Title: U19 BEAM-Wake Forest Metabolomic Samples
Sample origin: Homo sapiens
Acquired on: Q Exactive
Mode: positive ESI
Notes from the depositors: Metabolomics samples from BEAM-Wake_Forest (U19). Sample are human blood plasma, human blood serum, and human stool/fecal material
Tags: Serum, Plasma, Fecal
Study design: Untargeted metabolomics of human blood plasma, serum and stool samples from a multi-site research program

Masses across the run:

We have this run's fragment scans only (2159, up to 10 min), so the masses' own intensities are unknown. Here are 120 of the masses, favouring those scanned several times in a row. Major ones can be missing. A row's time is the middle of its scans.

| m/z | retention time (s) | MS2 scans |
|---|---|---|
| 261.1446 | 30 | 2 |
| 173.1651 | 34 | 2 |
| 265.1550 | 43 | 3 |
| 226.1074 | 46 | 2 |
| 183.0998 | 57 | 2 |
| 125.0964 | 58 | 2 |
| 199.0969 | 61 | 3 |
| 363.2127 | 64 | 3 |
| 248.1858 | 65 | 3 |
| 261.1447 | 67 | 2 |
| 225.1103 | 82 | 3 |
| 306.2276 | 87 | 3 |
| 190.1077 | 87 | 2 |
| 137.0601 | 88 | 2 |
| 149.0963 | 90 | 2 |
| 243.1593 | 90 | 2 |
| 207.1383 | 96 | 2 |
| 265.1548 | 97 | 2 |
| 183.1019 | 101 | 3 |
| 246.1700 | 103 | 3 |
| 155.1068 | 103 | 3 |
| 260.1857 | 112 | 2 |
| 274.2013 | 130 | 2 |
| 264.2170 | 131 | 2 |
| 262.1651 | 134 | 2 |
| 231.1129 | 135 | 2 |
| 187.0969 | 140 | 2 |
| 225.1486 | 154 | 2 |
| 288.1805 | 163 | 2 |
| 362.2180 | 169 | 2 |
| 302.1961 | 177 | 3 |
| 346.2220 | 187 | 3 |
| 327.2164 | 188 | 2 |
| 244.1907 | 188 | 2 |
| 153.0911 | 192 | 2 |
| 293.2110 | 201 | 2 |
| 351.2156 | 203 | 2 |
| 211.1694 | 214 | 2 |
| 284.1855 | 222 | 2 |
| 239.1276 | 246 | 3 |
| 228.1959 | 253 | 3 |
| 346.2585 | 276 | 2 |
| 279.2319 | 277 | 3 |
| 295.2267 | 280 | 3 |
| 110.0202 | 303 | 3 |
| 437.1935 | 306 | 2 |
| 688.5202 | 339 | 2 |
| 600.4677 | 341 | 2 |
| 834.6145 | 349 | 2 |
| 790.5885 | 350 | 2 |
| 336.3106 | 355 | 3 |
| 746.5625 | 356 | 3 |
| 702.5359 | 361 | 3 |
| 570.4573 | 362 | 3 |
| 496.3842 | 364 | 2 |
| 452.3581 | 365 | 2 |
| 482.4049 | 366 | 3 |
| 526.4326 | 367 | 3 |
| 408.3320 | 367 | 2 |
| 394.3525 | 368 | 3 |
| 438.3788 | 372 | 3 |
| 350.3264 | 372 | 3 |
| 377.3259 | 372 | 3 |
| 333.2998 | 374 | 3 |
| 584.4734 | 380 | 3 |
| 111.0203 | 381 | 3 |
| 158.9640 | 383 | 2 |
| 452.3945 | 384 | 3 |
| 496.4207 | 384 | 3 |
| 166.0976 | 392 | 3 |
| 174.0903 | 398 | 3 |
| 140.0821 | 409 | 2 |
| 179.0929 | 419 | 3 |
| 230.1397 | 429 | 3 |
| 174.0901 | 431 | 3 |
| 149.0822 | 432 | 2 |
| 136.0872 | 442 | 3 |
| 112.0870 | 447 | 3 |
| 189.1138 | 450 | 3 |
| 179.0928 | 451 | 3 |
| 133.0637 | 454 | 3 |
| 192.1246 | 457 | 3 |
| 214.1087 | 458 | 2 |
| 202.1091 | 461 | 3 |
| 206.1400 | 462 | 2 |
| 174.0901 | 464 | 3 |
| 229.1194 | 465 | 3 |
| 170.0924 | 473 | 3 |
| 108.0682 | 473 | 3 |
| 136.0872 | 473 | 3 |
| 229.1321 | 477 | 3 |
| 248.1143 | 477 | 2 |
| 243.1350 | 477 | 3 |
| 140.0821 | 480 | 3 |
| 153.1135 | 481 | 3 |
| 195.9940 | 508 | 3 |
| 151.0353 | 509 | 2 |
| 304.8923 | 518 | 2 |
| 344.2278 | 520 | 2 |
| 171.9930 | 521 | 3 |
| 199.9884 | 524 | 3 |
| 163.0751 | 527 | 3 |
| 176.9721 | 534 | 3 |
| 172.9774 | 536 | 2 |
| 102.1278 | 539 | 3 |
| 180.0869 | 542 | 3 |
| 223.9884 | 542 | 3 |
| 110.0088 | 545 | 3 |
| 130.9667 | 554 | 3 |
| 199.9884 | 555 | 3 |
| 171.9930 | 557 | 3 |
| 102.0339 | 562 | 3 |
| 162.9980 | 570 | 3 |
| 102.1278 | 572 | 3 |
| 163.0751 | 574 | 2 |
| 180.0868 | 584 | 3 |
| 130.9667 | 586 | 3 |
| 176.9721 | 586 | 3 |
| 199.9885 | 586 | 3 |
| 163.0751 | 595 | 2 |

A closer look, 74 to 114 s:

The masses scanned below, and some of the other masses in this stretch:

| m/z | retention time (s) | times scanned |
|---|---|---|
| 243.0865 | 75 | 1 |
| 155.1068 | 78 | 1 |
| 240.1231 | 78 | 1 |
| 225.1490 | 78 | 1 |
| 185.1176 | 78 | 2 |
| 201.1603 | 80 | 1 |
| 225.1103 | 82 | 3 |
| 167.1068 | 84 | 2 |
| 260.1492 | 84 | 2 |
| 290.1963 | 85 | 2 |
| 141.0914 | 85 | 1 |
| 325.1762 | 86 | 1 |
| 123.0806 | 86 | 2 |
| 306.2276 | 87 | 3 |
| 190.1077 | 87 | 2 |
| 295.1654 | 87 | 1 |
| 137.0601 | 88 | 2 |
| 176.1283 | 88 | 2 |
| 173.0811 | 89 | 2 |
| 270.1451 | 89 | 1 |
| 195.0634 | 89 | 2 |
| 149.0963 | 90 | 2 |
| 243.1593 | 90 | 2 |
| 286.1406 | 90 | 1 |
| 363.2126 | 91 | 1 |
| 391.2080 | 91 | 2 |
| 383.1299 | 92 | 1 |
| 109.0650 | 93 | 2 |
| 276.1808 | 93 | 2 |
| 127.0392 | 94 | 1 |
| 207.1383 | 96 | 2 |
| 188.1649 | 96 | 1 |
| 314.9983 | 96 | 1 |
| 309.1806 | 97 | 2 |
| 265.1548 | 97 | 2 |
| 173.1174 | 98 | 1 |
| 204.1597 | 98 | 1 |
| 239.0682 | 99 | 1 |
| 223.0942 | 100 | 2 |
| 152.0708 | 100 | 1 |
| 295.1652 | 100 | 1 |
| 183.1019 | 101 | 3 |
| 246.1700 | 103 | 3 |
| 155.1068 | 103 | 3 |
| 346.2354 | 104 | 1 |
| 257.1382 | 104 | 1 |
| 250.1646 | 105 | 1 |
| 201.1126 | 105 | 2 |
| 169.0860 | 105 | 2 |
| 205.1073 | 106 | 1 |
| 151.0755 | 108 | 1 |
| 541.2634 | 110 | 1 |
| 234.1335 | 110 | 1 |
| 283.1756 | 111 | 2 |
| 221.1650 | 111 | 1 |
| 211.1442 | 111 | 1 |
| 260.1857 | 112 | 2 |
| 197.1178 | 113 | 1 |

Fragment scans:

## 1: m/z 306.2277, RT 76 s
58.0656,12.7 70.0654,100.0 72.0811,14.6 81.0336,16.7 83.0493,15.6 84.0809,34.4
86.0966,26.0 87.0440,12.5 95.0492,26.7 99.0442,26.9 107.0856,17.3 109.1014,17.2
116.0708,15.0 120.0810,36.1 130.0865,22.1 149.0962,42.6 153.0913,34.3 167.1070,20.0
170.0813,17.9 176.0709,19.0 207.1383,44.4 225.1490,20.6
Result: Best ion formula, uncertain: C15H32NO5+. This ion alone may not settle the call.
Annotated peaks:
225.1490 C13H21O3+
207.1383 C13H19O2+
167.1070 C10H15O2+
153.0913 C9H13O2+
149.0962 C10H13O+
130.0865 C6H12NO2+
120.0810 C8H10N+
116.0708 C5H10NO2+
109.1014 C8H13+
107.0856 C8H11+
99.0442 C5H7O2+
95.0492 C6H7O+
87.0440 C4H7O2+
86.0966 C5H12N+
84.0809 C5H10N+
83.0493 C5H7O+
81.0336 C5H5O+
72.0811 C4H10N+
70.0654 C4H8N+
58.0656 C3H8N+

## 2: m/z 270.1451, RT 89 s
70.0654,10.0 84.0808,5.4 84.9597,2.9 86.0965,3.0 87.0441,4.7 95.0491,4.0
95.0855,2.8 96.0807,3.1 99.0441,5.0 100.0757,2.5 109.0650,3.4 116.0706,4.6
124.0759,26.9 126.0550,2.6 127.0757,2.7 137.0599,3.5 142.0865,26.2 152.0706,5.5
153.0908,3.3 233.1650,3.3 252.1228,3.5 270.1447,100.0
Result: Ion formula C12H20N3O4+; adduct and structure open. A better scan would help confirm this.
Annotated peaks:
270.1447 C12H20N3O4+ precursor
153.0908 C9H13O2+
152.0706 C8H10NO2+
142.0865 C7H12NO2+
137.0599 C8H9O2+
127.0757 C7H11O2+
126.0550 C6H8NO2+
124.0759 C7H10NO+
116.0706 C5H10NO2+
109.0650 C7H9O+
100.0757 C5H10NO+
99.0441 C5H7O2+
96.0807 C6H10N+
95.0855 C7H11+
95.0491 C6H7O+
87.0441 C4H7O2+
86.0965 C5H12N+
84.0808 C5H10N+
70.0654 C4H8N+

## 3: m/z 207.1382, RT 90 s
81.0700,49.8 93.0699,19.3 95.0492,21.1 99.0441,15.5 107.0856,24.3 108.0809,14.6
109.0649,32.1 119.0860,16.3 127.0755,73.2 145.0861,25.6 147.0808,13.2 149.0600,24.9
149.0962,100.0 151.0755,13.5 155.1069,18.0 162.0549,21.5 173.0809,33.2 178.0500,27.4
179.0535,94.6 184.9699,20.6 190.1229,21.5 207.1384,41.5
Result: Neutral losses: C4H8 to 151.0755. Fragments with one fitting formula: 155.1069 C9H15O2+, 149.0962 C10H13O+, 127.0755 C7H11O2+, 119.0860 C9H11+, 109.0649 C7H9O+, 107.0856 C8H11+, 99.0441 C5H7O2+, 95.0492 C6H7O+, 93.0699 C7H9+, 81.0700 C6H9+.

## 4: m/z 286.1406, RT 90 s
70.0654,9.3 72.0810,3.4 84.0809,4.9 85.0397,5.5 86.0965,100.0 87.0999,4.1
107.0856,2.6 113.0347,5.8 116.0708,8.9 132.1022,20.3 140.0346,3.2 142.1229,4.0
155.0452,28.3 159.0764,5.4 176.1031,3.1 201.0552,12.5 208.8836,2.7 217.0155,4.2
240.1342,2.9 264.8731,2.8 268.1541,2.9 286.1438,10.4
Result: Likely formula C12H19N3O5 ([M+H]+, ion C12H20N3O5+). Class: Carboxylic acids and derivatives.
Annotated peaks:
159.0764 C6H11N2O3+
155.0452 C6H7N2O3+
142.1229 C8H16NO+
132.1022 C6H14NO2+
116.0708 C5H10NO2+
113.0347 C4H5N2O2+
86.0965 C5H12N+
85.0397 C3H5N2O+
84.0809 C5H10N+
70.0654 C4H8N+
Possible structures for C12H19N3O5 [M+H]+ (probability):
CC(C)CC(NC(=O)CCC1NC(=O)NC1=O)C(=O)O, p=25%
none of these, p=75%

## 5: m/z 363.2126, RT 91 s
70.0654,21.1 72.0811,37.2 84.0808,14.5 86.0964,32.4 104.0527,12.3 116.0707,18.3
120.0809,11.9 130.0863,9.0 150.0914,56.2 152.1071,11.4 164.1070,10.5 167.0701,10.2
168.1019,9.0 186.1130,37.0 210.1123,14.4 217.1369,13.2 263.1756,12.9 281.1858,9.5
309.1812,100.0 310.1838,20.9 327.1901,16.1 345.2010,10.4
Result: Likely formula C16H30N2O7 ([M+H]+, ion C16H31N2O7+).
Annotated peaks:
309.1812 C16H25N2O4+ (3 H2O lost)
281.1858 C15H25N2O3+
263.1756 C15H23N2O2+
186.1130 C9H16NO3+
168.1019 C9H14NO2+
167.0701 C9H11O3+
164.1070 C10H14NO+
152.1071 C9H14NO+
150.0914 C9H12NO+
130.0863 C6H12NO2+
120.0809 C8H10N+
116.0707 C5H10NO2+
86.0964 C5H12N+
84.0808 C5H10N+
72.0811 C4H10N+
70.0654 C4H8N+

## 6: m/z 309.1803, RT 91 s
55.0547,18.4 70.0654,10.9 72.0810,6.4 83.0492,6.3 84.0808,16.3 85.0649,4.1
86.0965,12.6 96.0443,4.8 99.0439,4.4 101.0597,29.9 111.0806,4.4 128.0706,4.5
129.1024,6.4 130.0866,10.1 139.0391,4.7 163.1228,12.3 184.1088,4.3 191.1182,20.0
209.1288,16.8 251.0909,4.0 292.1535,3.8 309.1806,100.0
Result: Best ion formula, uncertain: C16H25N2O4+. A better scan would help confirm this.
Annotated peaks:
309.1806 C16H25N2O4+ precursor
209.1288 C11H17N2O2+
191.1182 C11H15N2O+
163.1228 C10H15N2+
139.0391 C7H7O3+
130.0866 C6H12NO2+
129.1024 C6H13N2O+
128.0706 C6H10NO2+
111.0806 C7H11O+
101.0597 C5H9O2+
99.0439 C5H7O2+
96.0443 C5H6NO+
86.0965 C5H12N+
85.0649 C5H9O+
84.0808 C5H10N+
83.0492 C5H7O+
72.0810 C4H10N+
70.0654 C4H8N+
55.0547 C4H7+

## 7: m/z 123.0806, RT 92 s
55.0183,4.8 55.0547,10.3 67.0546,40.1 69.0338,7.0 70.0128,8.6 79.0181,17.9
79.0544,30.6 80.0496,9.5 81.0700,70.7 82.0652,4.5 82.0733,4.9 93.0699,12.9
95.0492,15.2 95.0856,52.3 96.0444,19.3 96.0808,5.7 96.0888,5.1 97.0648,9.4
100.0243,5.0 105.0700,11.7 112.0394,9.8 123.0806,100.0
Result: Likely formula C8H10O ([M+H]+, ion C8H11O+).
Annotated peaks:
123.0806 C8H11O+ precursor
105.0700 C8H9+ (H2O lost)
97.0648 C6H9O+ (C2H2 lost)
95.0856 C7H11+ (CO lost)
95.0492 C6H7O+ (C2H4 lost)
93.0699 C7H9+ (CH2O lost)
81.0700 C6H9+ (C2H2O lost)
79.0544 C6H7+ (C2H4O lost)
79.0181 C5H3O+ (C3H8 lost)
69.0338 C4H5O+ (C4H6 lost)
67.0546 C5H7+ (C3H4O lost)
55.0547 C4H7+ (C4H4O lost)
55.0183 C3H3O+ (C5H8 lost)

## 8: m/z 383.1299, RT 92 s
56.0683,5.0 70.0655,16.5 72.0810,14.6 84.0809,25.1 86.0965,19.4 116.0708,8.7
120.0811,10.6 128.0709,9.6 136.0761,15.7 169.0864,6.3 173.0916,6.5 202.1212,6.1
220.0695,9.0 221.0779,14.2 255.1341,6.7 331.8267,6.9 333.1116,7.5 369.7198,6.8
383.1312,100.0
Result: Candidate ion formulas, none certain: C13H23N2O11+, score 0.51. Top candidate: [M+H]+ of C13H22N2O11. If C13H23N2O11+: assigned product ions: 221.0779 C7H13N2O6+, 173.0916 C7H13N2O3+, 169.0864 C9H13O3+, 136.0761 C8H10NO+, 128.0709 C6H10NO2+, 120.0811 C8H10N+, 116.0708 C5H10NO2+, 86.0965 C5H12N+, 84.0809 C5H10N+, 72.0810 C4H10N+, 70.0655 C4H8N+. Neutral losses: C6H10O5 to 221.0779.

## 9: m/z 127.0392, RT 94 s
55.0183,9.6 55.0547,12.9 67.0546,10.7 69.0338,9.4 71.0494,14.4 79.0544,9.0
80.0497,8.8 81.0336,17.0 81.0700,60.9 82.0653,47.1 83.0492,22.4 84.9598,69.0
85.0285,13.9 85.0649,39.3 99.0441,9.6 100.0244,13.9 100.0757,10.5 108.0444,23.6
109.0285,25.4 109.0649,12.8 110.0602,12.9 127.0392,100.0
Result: Best ion formula, uncertain: C6H7O3+. A better scan would help confirm this. Much of the strong signal is not assigned to this ion.

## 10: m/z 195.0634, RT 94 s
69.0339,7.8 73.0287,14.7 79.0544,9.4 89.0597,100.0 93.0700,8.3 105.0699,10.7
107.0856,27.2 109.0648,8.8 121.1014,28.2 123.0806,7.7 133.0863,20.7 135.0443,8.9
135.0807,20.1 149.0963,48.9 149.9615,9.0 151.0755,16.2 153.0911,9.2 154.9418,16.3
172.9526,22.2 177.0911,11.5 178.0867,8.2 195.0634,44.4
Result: Best ion formula, uncertain: C8H12NaO4+. This ion alone may not settle the call.

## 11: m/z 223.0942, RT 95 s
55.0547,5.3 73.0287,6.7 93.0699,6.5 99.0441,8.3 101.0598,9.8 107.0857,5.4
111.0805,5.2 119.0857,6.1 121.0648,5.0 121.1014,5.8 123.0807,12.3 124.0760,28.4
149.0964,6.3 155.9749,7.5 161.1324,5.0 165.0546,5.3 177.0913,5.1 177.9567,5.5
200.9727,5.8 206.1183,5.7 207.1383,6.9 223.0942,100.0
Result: Fragments with one fitting formula: 123.0807 C8H11O+, 121.1014 C9H13+, 111.0805 C7H11O+, 107.0857 C8H11+, 101.0598 C5H9O2+, 99.0441 C5H7O2+, 93.0699 C7H9+, 73.0287 C3H5O2+, 55.0547 C4H7+.

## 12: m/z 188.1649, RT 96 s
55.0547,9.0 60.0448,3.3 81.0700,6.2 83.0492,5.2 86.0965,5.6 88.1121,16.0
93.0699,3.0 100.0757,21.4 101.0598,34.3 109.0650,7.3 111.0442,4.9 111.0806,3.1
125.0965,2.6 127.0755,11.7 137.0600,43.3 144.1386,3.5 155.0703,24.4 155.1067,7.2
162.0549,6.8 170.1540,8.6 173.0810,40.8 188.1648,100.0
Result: Likely formula C10H21NO2 ([M+H]+, ion C10H22NO2+).

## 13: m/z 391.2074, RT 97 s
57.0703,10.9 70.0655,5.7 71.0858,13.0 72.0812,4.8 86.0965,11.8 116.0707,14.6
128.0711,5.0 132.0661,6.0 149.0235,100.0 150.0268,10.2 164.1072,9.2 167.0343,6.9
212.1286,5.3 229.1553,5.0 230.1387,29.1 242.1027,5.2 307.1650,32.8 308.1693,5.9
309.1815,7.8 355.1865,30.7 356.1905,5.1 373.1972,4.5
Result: Likely formula C17H30N2O8 ([M+H]+, ion C17H31N2O8+). Class: Carboxylic acids and derivatives. A better scan would help confirm this.
Annotated peaks:
373.1972 C17H29N2O7+ (H2O lost)
355.1865 C17H27N2O6+ (2 H2O lost)
309.1815 C16H25N2O4+
307.1650 C16H23N2O4+
242.1027 C11H16NO5+
230.1387 C11H20NO4+
229.1553 C11H21N2O3+
212.1286 C11H18NO3+
167.0343 C8H7O4+
164.1072 C10H14NO+
149.0235 C8H5O3+
132.0661 C5H10NO3+
128.0711 C6H10NO2+
116.0707 C5H10NO2+
86.0965 C5H12N+
72.0812 C4H10N+
71.0858 C5H11+
70.0655 C4H8N+
57.0703 C4H9+
Possible structures for C17H30N2O8 [M+H]+ (probability):
CC(C)CC(NCC(=O)C(O)C(O)C(O)CO)C(=O)N1CCCC1C(=O)O (in silico), p=12%
none of these, p=88%

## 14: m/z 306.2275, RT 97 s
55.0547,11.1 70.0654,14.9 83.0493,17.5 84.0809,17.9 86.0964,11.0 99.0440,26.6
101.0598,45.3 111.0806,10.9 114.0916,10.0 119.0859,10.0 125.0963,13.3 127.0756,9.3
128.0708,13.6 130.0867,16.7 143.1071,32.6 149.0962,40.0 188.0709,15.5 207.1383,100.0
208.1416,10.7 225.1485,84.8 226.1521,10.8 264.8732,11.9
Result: Likely formula C15H28O5 ([M+NH4]+, ion C15H32NO5+).
Annotated peaks:
225.1485 C13H21O3+
207.1383 C13H19O2+
149.0962 C10H13O+
143.1071 C8H15O2+
127.0756 C7H11O2+
125.0963 C8H13O+
119.0859 C9H11+
111.0806 C7H11O+
101.0598 C5H9O2+
99.0440 C5H7O2+
83.0493 C5H7O+
55.0547 C4H7+

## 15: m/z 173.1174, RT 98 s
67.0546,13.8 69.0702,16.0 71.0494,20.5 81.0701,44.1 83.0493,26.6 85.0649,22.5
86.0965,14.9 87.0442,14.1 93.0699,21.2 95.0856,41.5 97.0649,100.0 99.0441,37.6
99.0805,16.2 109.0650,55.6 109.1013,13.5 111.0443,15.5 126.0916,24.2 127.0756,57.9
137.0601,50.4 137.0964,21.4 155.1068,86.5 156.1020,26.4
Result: Neutral losses: H2O to 155.1068, 2 H2O to 137.0964, C2H6O to 127.0756, CH2O2 + H2O to 109.1013. Fragments with one fitting formula: 155.1068 C9H15O2+, 127.0756 C7H11O2+, 126.0916 C7H12NO+, 109.1013 C8H13+, 99.0805 C6H11O+, 99.0441 C5H7O2+, 97.0649 C6H9O+, 95.0856 C7H11+, 87.0442 C4H7O2+, 85.0649 C5H9O+, 83.0493 C5H7O+, 81.0701 C6H9+, 71.0494 C4H7O+, 69.0702 C5H9+, 67.0546 C5H7+.

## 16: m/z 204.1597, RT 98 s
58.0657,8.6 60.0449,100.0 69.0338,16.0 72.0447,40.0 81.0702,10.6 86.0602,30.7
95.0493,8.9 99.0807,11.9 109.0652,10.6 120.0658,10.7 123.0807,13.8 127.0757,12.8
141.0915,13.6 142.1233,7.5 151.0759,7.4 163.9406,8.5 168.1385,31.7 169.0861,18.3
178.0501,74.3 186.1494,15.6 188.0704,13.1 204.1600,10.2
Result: Best ion formula, uncertain: C10H22NO3+.
Annotated peaks:
204.1600 C10H22NO3+ precursor
186.1494 C10H20NO2+ (H2O lost)
168.1385 C10H18NO+ (2 H2O lost)
142.1233 C8H16NO+ (C2H6O2 lost)
141.0915 C8H13O2+
127.0757 C7H11O2+
123.0807 C8H11O+
120.0658 C4H10NO3+ (C6H12 lost)
109.0652 C7H9O+
99.0807 C6H11O+
95.0493 C6H7O+
86.0602 C4H8NO+
81.0702 C6H9+
72.0447 C3H6NO+
69.0338 C4H5O+
60.0449 C2H6NO+
58.0657 C3H8N+

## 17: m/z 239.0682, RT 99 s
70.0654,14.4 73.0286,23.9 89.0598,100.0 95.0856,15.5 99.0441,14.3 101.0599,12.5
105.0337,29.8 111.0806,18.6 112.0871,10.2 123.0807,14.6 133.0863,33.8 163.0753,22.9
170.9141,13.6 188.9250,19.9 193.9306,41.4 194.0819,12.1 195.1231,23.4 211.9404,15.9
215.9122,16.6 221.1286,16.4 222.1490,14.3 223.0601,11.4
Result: Fragments with one fitting formula: 133.0863 C6H13O3+, 112.0871 C5H10N3+, 111.0806 C7H11O+, 101.0599 C5H9O2+, 99.0441 C5H7O2+, 95.0856 C7H11+, 89.0598 C4H9O2+, 73.0286 C3H5O2+, 70.0654 C4H8N+.

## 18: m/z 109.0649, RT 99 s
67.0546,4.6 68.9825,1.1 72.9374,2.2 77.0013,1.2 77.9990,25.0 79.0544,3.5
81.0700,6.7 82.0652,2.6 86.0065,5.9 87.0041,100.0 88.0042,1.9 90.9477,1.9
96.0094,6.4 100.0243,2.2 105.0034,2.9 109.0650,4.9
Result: Best ion formula, uncertain: C7H9O+. May be an in-source fragment. Much of the strong signal is not assigned to this ion.

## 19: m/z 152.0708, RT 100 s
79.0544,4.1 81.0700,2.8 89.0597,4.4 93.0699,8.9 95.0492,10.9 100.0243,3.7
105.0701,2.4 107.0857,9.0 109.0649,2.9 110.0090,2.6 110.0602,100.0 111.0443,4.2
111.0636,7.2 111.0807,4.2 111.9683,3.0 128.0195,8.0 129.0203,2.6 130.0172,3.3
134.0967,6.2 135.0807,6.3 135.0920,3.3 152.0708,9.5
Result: Likely Acetaminophen, CC(=O)Nc1ccc(O)cc1 (C8H9NO2, [M+H]+). Class: Phenols.
Annotated peaks:
152.0708 C8H10NO2+ precursor
111.0443 C6H7O2+ (C2H3N lost)
110.0602 C6H8NO+ (C2H2O lost)
95.0492 C6H7O+ from *c1ccc(O)cc1
93.0699 C7H9+ (CHNO2 lost)
79.0544 C6H7+ (C2H3NO2 lost)
Possible structures for C8H9NO2 [M+H]+ (probability):
Acetaminophen, CC(=O)Nc1ccc(O)cc1, p=90%
none of these, p=10%

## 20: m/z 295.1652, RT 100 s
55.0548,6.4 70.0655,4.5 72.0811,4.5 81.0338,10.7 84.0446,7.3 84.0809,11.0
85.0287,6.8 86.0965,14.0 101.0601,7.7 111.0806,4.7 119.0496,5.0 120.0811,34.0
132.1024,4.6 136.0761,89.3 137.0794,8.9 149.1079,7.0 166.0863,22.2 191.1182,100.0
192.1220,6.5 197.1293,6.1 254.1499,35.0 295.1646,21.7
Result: Likely H-Tyr-Leu-OH, CC(C)CC(NC(=O)C(N)Cc1ccc(O)cc1)C(=O)O or a close isomer (C15H22N2O4, [M+H]+). Class: Carboxylic acids and derivatives.
Annotated peaks:
295.1646 C15H23N2O4+ precursor
197.1293 C10H17N2O2+ (C5H6O2 lost)
191.1182 C11H15N2O+
166.0863 C9H12NO2+
149.1079 C9H13N2+
136.0761 C8H10NO+
132.1024 C6H14NO2+
120.0811 C8H10N+
119.0496 C8H7O+
111.0806 C7H11O+
101.0601 C5H9O2+
86.0965 C5H12N+
85.0287 C4H5O2+
84.0809 C5H10N+
84.0446 C4H6NO+
81.0338 C5H5O+
72.0811 C4H10N+
70.0655 C4H8N+
55.0548 C4H7+

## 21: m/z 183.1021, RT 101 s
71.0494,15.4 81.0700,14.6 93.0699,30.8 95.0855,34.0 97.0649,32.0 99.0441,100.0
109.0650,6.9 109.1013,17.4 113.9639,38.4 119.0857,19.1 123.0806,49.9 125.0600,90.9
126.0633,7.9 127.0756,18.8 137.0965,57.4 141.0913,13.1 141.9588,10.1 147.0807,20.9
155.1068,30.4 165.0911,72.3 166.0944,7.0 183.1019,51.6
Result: Likely formula C10H14O3 ([M+H]+, ion C10H15O3+).
Annotated peaks:
183.1019 C10H15O3+ precursor
165.0911 C10H13O2+ (H2O lost)
155.1068 C9H15O2+ (CO lost)
147.0807 C10H11O+ (2 H2O lost)
141.0913 C8H13O2+ (C2H2O lost)
137.0965 C9H13O+ (CH2O2 lost)
127.0756 C7H11O2+ (C3H4O lost)
125.0600 C7H9O2+ (C3H6O lost)
123.0806 C8H11O+ (C2H4O2 lost)
119.0857 C9H11+ (CH2O2 + H2O lost)
109.1013 C8H13+ (C2H2O3 lost)
109.0650 C7H9O+ (C3H6O2 lost)
99.0441 C5H7O2+ (C5H8O lost)
97.0649 C6H9O+ (C4H6O2 lost)
95.0855 C7H11+ (C3H4O3 lost)
93.0699 C7H9+ (C3H6O3 lost)
81.0700 C6H9+
71.0494 C4H7O+

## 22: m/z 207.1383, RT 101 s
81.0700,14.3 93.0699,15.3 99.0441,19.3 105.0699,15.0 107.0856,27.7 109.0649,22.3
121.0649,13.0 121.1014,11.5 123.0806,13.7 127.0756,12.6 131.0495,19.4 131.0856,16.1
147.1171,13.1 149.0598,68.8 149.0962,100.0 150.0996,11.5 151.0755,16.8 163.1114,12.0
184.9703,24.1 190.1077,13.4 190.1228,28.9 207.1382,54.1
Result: Likely formula C13H18O2 ([M+H]+, ion C13H19O2+).
Annotated peaks:
207.1382 C13H19O2+ precursor
163.1114 C11H15O+ (C2H4O lost)
151.0755 C9H11O2+ (C4H8 lost)
149.0962 C10H13O+ (C3H6O lost)
149.0598 C9H9O2+ (C4H10 lost)
147.1171 C11H15+ (C2H4O2 lost)
131.0856 C10H11+ (C3H8O2 lost)
127.0756 C7H11O2+ (C6H8 lost)
123.0806 C8H11O+ (C5H8O lost)
121.1014 C9H13+ (C4H6O2 lost)
121.0649 C8H9O+ (C5H10O lost)
109.0649 C7H9O+ (C6H10O lost)
107.0856 C8H11+
105.0699 C8H9+
99.0441 C5H7O2+
93.0699 C7H9+
81.0700 C6H9+

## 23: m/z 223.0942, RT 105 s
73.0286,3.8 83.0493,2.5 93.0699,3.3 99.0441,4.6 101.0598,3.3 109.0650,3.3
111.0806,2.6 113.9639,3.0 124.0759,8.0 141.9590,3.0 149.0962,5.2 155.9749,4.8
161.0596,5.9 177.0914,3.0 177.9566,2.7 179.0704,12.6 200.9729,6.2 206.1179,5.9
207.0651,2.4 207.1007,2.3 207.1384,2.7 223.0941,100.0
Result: Fragments with one fitting formula: 111.0806 C7H11O+, 109.0650 C7H9O+, 101.0598 C5H9O2+, 99.0441 C5H7O2+, 93.0699 C7H9+, 83.0493 C5H7O+, 73.0286 C3H5O2+.

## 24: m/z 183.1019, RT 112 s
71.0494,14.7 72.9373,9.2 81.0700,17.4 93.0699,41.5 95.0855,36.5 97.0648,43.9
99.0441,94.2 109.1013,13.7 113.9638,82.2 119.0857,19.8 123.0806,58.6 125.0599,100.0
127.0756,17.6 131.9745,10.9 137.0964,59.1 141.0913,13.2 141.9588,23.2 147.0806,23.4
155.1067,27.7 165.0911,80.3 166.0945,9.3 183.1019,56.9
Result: Likely formula C10H14O3 ([M+H]+, ion C10H15O3+).
Annotated peaks:
183.1019 C10H15O3+ precursor
165.0911 C10H13O2+ (H2O lost)
155.1067 C9H15O2+ (CO lost)
147.0806 C10H11O+ (2 H2O lost)
141.0913 C8H13O2+ (C2H2O lost)
137.0964 C9H13O+ (CH2O2 lost)
127.0756 C7H11O2+ (C3H4O lost)
125.0599 C7H9O2+ (C3H6O lost)
123.0806 C8H11O+ (C2H4O2 lost)
119.0857 C9H11+ (CH2O2 + H2O lost)
109.1013 C8H13+ (C2H2O3 lost)
99.0441 C5H7O2+ (C5H8O lost)
97.0648 C6H9O+ (C4H6O2 lost)
95.0855 C7H11+ (C3H4O3 lost)
93.0699 C7H9+ (C3H6O3 lost)
81.0700 C6H9+
71.0494 C4H7O+

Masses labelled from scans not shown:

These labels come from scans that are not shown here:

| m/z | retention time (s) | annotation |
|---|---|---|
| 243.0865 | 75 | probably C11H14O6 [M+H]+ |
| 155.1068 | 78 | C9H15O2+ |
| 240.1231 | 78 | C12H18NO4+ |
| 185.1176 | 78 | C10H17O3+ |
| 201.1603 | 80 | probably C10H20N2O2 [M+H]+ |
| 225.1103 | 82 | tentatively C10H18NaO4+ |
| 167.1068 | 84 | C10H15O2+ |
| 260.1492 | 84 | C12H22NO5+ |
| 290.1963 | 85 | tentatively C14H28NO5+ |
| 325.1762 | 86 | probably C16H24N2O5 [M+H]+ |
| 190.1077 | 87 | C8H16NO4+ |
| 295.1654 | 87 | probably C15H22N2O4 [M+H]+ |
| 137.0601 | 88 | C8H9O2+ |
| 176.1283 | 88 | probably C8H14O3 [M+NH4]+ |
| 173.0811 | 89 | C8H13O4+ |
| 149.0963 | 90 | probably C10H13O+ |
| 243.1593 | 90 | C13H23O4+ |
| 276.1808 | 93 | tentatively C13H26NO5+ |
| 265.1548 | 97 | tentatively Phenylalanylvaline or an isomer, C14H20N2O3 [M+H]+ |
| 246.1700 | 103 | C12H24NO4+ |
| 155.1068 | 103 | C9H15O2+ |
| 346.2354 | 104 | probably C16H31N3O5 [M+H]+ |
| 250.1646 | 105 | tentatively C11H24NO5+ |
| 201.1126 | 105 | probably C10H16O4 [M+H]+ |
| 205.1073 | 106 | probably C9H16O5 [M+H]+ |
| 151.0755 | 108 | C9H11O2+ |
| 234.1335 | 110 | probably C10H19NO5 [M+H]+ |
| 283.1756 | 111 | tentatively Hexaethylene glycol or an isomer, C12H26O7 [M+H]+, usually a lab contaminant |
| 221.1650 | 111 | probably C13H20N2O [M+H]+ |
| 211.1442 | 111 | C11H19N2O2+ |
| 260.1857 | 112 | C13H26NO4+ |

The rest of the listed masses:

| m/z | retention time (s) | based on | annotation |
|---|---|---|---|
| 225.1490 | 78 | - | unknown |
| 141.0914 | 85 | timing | probably [M+H-H2O]+ of the molecule that gives 176.1283 (C8H14O3) |
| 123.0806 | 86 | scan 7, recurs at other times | probably C8H10O [M+H]+ (perhaps background, or a peak's tail) |
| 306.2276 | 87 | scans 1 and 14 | probably C15H28O5 [M+NH4]+ |
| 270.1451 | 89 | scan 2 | probably C12H20N3O4+ |
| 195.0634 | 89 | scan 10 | tentatively C8H12NaO4+ |
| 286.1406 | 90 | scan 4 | probably C12H19N3O5 [M+H]+ |
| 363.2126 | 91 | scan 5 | probably C16H30N2O7 [M+H]+ |
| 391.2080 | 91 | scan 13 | probably C17H30N2O8 [M+H]+ |
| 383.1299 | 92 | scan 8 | unknown |
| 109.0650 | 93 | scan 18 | tentatively C7H9O+ (the spectrum may be mixed) |
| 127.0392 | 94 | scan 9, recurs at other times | tentatively C6H7O3+ (the spectrum may be mixed) (perhaps background, or a peak's tail) |
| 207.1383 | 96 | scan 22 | probably C13H18O2 [M+H]+ |
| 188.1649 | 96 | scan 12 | probably C10H21NO2 [M+H]+ |
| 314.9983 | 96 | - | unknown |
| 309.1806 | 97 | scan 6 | tentatively C16H25N2O4+ |
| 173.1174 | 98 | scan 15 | unknown |
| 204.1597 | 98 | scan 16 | tentatively C10H22NO3+ |
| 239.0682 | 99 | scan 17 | unknown |
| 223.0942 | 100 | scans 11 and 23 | unknown |
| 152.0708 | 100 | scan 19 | likely Acetaminophen, C8H9NO2 [M+H]+ |
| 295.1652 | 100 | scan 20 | likely H-Tyr-Leu-OH or an isomer, C15H22N2O4 [M+H]+ |
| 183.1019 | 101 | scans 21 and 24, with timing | probably [M+H-H2O]+ of the molecule that gives 201.1126 (C10H16O4) |
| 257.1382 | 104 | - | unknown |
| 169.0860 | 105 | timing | probably [M+H-2H2O]+ of the molecule that gives 205.1073 (C9H16O5) |
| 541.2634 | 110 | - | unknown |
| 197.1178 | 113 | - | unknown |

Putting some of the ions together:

- At 88 s, 2 masses probably come from one molecule, C8H14O3: 176.1283 [M+NH4]+ and 141.0914 [M+H-H2O]+.
- At 105 s, 2 masses probably come from one molecule, C10H16O4: 201.1126 [M+H]+ and 183.1019 [M+H-H2O]+.
- At 106 s, 2 masses probably come from one molecule, C9H16O5: 205.1073 [M+H]+ and 169.0860 [M+H-2H2O]+.